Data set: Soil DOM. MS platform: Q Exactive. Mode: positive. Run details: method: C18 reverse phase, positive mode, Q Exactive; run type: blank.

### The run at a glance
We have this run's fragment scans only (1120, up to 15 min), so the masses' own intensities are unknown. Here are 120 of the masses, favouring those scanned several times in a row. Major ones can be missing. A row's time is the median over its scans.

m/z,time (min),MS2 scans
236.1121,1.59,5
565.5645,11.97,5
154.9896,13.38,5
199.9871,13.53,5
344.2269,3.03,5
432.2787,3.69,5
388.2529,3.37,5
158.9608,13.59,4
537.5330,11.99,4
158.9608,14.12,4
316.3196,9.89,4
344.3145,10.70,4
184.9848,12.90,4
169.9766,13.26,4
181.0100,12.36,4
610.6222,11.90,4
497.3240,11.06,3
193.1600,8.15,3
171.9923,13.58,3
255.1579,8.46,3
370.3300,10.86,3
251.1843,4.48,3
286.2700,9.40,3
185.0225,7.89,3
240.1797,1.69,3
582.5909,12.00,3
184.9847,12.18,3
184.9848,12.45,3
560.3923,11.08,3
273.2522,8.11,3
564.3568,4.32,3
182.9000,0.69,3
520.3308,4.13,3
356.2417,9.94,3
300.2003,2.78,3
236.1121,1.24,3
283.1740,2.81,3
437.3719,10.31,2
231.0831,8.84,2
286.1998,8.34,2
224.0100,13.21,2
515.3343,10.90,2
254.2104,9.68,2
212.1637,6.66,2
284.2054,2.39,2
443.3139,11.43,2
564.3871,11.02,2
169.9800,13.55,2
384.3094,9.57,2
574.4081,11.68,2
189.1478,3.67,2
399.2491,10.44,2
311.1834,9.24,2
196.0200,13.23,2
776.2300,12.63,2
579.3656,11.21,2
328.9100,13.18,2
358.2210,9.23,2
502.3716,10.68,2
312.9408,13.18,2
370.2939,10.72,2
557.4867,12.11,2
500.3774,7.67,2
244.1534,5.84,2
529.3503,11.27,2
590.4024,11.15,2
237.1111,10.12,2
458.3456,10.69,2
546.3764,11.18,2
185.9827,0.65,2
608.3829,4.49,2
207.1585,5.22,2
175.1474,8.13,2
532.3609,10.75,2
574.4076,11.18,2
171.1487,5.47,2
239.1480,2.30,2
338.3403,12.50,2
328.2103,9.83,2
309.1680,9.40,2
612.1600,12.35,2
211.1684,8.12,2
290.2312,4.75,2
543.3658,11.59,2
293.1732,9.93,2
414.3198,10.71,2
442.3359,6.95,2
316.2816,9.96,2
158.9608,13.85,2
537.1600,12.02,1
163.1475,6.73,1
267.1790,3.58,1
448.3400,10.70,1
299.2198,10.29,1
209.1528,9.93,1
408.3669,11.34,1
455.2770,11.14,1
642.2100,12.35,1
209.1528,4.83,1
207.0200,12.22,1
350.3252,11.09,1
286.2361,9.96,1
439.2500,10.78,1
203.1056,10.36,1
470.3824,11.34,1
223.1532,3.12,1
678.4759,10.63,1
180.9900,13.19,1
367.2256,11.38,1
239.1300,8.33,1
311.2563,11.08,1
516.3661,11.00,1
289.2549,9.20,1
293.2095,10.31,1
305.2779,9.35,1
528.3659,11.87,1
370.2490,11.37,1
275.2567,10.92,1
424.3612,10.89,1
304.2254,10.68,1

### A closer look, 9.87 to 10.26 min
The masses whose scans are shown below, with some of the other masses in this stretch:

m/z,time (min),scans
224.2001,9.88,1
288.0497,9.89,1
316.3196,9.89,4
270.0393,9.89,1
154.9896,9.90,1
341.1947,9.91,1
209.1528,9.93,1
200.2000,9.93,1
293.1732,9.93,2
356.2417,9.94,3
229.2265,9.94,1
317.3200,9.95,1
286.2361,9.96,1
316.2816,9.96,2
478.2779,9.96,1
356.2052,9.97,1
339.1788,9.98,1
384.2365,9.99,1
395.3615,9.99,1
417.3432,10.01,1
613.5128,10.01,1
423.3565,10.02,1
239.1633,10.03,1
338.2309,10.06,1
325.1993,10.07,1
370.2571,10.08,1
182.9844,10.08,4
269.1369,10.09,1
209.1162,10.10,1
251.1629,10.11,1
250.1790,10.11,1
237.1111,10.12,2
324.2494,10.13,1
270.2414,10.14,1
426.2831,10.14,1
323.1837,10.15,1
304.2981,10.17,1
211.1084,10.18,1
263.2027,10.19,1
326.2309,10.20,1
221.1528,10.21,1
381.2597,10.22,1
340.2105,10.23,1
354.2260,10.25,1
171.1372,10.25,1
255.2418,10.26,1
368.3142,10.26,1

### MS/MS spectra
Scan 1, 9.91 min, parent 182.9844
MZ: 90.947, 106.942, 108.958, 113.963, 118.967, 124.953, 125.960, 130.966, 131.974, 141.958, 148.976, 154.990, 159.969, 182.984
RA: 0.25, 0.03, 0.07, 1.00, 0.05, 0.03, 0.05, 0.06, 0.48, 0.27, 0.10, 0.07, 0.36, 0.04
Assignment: Reads as inorganic or metal-containing ion.

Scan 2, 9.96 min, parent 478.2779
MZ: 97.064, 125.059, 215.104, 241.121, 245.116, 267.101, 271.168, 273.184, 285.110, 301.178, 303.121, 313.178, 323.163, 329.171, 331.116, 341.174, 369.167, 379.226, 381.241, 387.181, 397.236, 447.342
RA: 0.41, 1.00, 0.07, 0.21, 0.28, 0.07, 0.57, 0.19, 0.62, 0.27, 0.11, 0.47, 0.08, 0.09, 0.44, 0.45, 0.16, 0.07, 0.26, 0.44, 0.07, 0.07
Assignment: Ion formula probably C26H40NO7+.
Peak assignments: m/z 97.064 C6H9O+; m/z 125.059 C7H9O2+; m/z 241.121 C16H17O2+; m/z 245.116 C15H17O3+; m/z 271.168 C18H23O2+; m/z 273.184 C18H25O2+; m/z 301.178 C19H25O3+; m/z 303.121 C17H19O5+; m/z 313.178 C20H25O3+; m/z 379.226 C25H31O3+; m/z 381.241 C25H33O3+; m/z 397.236 C25H33O4+

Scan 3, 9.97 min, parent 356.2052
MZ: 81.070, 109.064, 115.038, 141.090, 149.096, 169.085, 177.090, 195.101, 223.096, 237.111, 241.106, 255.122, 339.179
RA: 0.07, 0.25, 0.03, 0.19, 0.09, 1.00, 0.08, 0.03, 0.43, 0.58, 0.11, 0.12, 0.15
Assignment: Likely formula C18H26O6 ([M+NH4]+, ion C18H30NO6+).
Peak assignments: m/z 81.070 C6H9+; m/z 109.064 C7H9O+; m/z 141.090 C8H13O2+; m/z 149.096 C10H13O+; m/z 169.085 C9H13O3+; m/z 177.090 C11H13O2+; m/z 223.096 C12H15O4+; m/z 237.111 C13H17O4+; m/z 241.106 C12H17O5+; m/z 255.122 C13H19O5+; m/z 339.179 C18H27O6+

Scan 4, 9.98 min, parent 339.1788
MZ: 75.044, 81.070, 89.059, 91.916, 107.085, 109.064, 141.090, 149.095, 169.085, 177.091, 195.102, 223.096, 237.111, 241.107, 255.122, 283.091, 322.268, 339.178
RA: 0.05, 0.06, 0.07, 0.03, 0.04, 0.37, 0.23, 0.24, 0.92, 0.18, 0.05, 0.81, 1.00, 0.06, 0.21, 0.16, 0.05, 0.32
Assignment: Comes out with scan 3, and the two masses fit one molecule, C18H26O6, as [M+NH4]+ there and [M+H]+ here. So this ion is probably C18H27O6+.
Peak assignments: m/z 75.044 C3H7O2+; m/z 81.070 C6H9+; m/z 89.059 C4H9O2+; m/z 109.064 C7H9O+; m/z 141.090 C8H13O2+; m/z 149.095 C10H13O+; m/z 169.085 C9H13O3+; m/z 177.091 C11H13O2+; m/z 195.102 C11H15O3+; m/z 223.096 C12H15O4+; m/z 237.111 C13H17O4+; m/z 241.107 C12H17O5+; m/z 255.122 C13H19O5+; m/z 339.178 C18H27O6+ (precursor)

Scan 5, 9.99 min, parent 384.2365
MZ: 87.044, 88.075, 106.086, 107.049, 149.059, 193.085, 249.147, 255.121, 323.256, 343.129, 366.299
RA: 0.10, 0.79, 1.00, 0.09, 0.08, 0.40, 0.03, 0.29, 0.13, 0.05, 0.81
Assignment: Ion formula probably C20H34NO6+.
Peak assignments: m/z 87.044 C4H7O2+; m/z 107.049 C7H7O+; m/z 149.059 C9H9O2+; m/z 193.085 C11H13O3+; m/z 255.121 C13H19O5+

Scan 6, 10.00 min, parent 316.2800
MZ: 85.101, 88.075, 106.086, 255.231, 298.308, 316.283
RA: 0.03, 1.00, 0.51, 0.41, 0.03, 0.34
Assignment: Low-mass fragments fit 106.086 C4H12NO2+, 88.075 C4H10NO+.

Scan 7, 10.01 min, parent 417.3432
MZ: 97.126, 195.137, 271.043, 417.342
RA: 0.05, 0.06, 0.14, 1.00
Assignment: Ion formula probably C24H46N2NaO2+. Another ion of the same compound would help confirm this.

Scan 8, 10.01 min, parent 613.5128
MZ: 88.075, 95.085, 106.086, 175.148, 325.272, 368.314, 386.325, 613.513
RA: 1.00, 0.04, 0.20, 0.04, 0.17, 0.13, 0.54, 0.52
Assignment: Formula candidates: C35H69N2O6+, score 0.89. Under C35H69N2O6+: assigned ions: 386.325 C22H44NO4+, 368.314 C22H42NO3+, 325.272 C20H37O3+, 106.086 C4H12NO2+, 88.075 C4H10NO+.

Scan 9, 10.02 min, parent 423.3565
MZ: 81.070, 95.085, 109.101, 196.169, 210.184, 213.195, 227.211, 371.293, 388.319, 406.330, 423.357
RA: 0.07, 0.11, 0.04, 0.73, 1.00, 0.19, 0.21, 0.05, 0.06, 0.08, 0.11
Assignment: Ion formula C25H47N2O3+; adduct and structure open.
Peak assignments: m/z 81.070 C6H9+; m/z 95.085 C7H11+; m/z 196.169 C12H22NO+; m/z 210.184 C13H24NO+; m/z 213.195 C12H25N2O+; m/z 227.211 C13H27N2O+; m/z 388.319 C25H42NO2+; m/z 406.330 C25H44NO3+; m/z 423.357 C25H47N2O3+ (precursor)

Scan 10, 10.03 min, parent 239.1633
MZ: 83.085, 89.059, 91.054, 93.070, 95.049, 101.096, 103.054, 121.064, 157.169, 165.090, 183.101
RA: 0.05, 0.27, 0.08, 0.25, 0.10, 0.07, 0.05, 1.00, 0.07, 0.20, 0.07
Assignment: Ion formula C14H23O3+; adduct and structure open. Likely class: Phenol ethers.
Peak assignments: m/z 83.085 C6H11+; m/z 91.054 C7H7+; m/z 93.070 C7H9+; m/z 95.049 C6H7O+; m/z 101.096 C6H13O+; m/z 103.054 C8H7+; m/z 121.064 C8H9O+; m/z 165.090 C10H13O2+; m/z 183.101 C10H15O3+

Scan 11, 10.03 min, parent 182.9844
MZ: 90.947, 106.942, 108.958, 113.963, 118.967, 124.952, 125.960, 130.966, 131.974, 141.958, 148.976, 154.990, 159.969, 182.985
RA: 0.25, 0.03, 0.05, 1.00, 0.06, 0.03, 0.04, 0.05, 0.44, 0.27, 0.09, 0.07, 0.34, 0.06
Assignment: Probably not a sample metabolite as such: iron adduct ion, FeC5H7N2O2+.

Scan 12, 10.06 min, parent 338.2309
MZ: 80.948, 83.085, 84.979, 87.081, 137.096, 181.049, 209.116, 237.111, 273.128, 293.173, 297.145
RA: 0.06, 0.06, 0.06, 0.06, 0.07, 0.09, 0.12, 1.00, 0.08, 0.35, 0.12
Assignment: Ion formula probably C19H32NO4+.
Peak assignments: m/z 83.085 C6H11+; m/z 87.081 C5H11O+; m/z 137.096 C9H13O+; m/z 181.049 C9H9O4+; m/z 209.116 C12H17O3+; m/z 237.111 C13H17O4+; m/z 293.173 C17H25O4+

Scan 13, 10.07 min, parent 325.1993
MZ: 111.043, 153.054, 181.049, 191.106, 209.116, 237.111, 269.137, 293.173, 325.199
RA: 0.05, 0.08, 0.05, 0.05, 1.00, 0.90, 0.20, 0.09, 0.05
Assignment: Likely formula C18H28O5 ([M+H]+, ion C18H29O5+).
Peak assignments: m/z 111.043 C6H7O2+; m/z 153.054 C8H9O3+; m/z 181.049 C9H9O4+; m/z 191.106 C12H15O2+; m/z 209.116 C12H17O3+; m/z 237.111 C13H17O4+; m/z 269.137 C14H21O5+; m/z 293.173 C17H25O4+; m/z 325.199 C18H29O5+ (precursor)

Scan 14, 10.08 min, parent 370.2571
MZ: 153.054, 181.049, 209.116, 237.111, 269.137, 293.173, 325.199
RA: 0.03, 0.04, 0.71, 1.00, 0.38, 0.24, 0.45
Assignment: Ion formula probably C20H36NO5+.
Peak assignments: m/z 209.116 C12H17O3+; m/z 269.137 C14H21O5+; m/z 293.173 C17H25O4+; m/z 325.199 C18H29O5+

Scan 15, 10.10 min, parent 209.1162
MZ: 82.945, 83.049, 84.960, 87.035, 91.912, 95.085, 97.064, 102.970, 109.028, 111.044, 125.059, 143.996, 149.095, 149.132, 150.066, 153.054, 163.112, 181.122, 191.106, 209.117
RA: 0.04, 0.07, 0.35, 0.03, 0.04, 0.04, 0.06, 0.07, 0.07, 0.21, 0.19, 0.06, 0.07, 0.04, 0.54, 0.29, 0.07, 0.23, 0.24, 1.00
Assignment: Ion formula C12H17O3+; adduct and structure open.
Peak assignments: m/z 83.049 C5H7O+; m/z 95.085 C7H11+; m/z 97.064 C6H9O+; m/z 109.028 C6H5O2+; m/z 111.044 C6H7O2+; m/z 125.059 C7H9O2+; m/z 149.095 C10H13O+; m/z 153.054 C8H9O3+; m/z 163.112 C11H15O+; m/z 181.122 C11H17O2+; m/z 191.106 C12H15O2+; m/z 209.117 C12H17O3+ (precursor)

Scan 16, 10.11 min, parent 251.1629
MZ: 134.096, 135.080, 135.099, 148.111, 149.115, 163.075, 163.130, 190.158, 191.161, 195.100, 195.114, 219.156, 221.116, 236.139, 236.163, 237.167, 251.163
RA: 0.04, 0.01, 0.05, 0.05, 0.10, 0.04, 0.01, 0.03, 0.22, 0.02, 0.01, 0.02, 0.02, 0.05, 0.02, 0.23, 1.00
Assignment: Ion formula C15H23O3+; adduct and structure open. A better scan would help confirm this.

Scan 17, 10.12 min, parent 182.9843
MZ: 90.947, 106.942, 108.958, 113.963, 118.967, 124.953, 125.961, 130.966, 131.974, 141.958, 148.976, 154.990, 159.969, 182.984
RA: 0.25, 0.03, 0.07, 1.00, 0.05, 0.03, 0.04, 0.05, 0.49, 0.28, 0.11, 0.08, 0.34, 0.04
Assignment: Probably not a sample metabolite as such: iron adduct ion, FeC5H7N2O2+.

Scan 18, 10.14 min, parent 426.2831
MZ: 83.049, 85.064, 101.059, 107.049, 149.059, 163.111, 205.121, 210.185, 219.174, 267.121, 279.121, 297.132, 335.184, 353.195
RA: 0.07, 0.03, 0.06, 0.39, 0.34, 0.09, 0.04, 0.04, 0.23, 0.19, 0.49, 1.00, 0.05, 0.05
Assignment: Likely formula C23H36O6 ([M+NH4]+, ion C23H40NO6+).
Ranked candidates for C23H36O6 [M+NH4]+: CC(C)(C)c1cc(CCC(=O)OCC2(CO)COCOC2)cc(C(C)(C)C)c1O (in silico): 13%; other: 87%
Peak assignments: m/z 83.049 C5H7O+; m/z 101.059 C5H9O2+; m/z 107.049 C7H7O+; m/z 149.059 C9H9O2+; m/z 163.111 C11H15O+; m/z 210.185 C13H24NO+; m/z 219.174 C15H23O+; m/z 267.121 C14H19O5+; m/z 297.132 C15H21O6+; m/z 353.195 C19H29O6+

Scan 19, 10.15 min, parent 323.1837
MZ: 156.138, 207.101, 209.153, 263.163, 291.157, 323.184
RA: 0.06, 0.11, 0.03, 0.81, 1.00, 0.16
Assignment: Likely formula C18H26O5 ([M+H]+, ion C18H27O5+).
Peak assignments: m/z 207.101 C12H15O3+; m/z 263.163 C16H23O3+; m/z 291.157 C17H23O4+; m/z 323.184 C18H27O5+ (precursor)

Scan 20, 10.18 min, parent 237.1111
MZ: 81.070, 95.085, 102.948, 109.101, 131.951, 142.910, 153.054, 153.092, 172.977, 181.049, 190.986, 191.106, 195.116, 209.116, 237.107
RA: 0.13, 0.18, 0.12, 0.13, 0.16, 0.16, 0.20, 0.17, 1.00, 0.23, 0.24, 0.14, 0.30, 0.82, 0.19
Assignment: Ion formula C13H17O4+; adduct and structure open.

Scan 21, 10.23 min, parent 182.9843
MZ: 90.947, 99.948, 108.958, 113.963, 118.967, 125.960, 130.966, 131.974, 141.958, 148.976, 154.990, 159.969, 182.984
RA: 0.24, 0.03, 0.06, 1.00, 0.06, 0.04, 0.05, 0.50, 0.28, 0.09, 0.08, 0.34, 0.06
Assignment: Probably not a sample metabolite as such: iron adduct ion, FeC5H7N2O2+.

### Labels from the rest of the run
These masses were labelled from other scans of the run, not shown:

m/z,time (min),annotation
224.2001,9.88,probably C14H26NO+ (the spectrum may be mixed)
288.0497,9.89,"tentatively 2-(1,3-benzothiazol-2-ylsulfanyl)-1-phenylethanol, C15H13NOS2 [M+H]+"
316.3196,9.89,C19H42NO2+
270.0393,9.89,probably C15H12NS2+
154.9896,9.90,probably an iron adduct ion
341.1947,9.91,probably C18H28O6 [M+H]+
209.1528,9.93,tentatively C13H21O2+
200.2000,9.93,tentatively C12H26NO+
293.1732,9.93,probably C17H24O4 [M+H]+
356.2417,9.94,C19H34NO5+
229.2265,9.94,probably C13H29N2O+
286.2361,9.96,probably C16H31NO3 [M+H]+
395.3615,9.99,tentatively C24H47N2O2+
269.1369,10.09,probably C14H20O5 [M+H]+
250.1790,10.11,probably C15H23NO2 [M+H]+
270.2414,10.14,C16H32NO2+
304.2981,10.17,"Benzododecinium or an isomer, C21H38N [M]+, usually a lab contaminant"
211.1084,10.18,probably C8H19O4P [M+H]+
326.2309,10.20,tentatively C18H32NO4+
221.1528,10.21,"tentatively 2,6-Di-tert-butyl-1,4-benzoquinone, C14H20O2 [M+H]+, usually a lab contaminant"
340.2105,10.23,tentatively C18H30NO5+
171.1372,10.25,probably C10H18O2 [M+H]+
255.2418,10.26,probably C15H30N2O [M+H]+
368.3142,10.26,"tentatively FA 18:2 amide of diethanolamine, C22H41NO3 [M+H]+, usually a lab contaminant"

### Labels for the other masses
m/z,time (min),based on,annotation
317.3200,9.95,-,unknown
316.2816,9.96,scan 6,unknown
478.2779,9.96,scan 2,tentatively C26H40NO7+
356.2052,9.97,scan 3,probably C18H26O6 [M+NH4]+
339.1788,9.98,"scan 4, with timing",probably [M+H]+ of the molecule that gives 356.2052 (C18H26O6)
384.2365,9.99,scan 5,tentatively C20H34NO6+
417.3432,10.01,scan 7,tentatively C24H46N2NaO2+
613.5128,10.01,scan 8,unknown
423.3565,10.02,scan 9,C25H47N2O3+
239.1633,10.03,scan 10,C14H23O3+
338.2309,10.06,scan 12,tentatively C19H32NO4+
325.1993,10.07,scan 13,probably C18H28O5 [M+H]+
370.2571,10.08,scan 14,tentatively C20H36NO5+
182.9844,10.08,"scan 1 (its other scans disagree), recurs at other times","probably an inorganic or metal-containing ion (perhaps background, or a peak's tail)"
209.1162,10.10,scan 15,C12H17O3+
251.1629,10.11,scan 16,probably C15H23O3+
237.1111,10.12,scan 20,probably C13H17O4+
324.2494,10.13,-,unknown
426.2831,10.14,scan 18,probably C23H36O6 [M+NH4]+
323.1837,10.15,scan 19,probably C18H26O5 [M+H]+
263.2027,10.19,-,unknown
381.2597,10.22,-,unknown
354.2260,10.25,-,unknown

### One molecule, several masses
- At 9.97 min, 2 masses probably come from one molecule, C18H26O6: 356.2052 [M+NH4]+ and 339.1788 [M+H]+.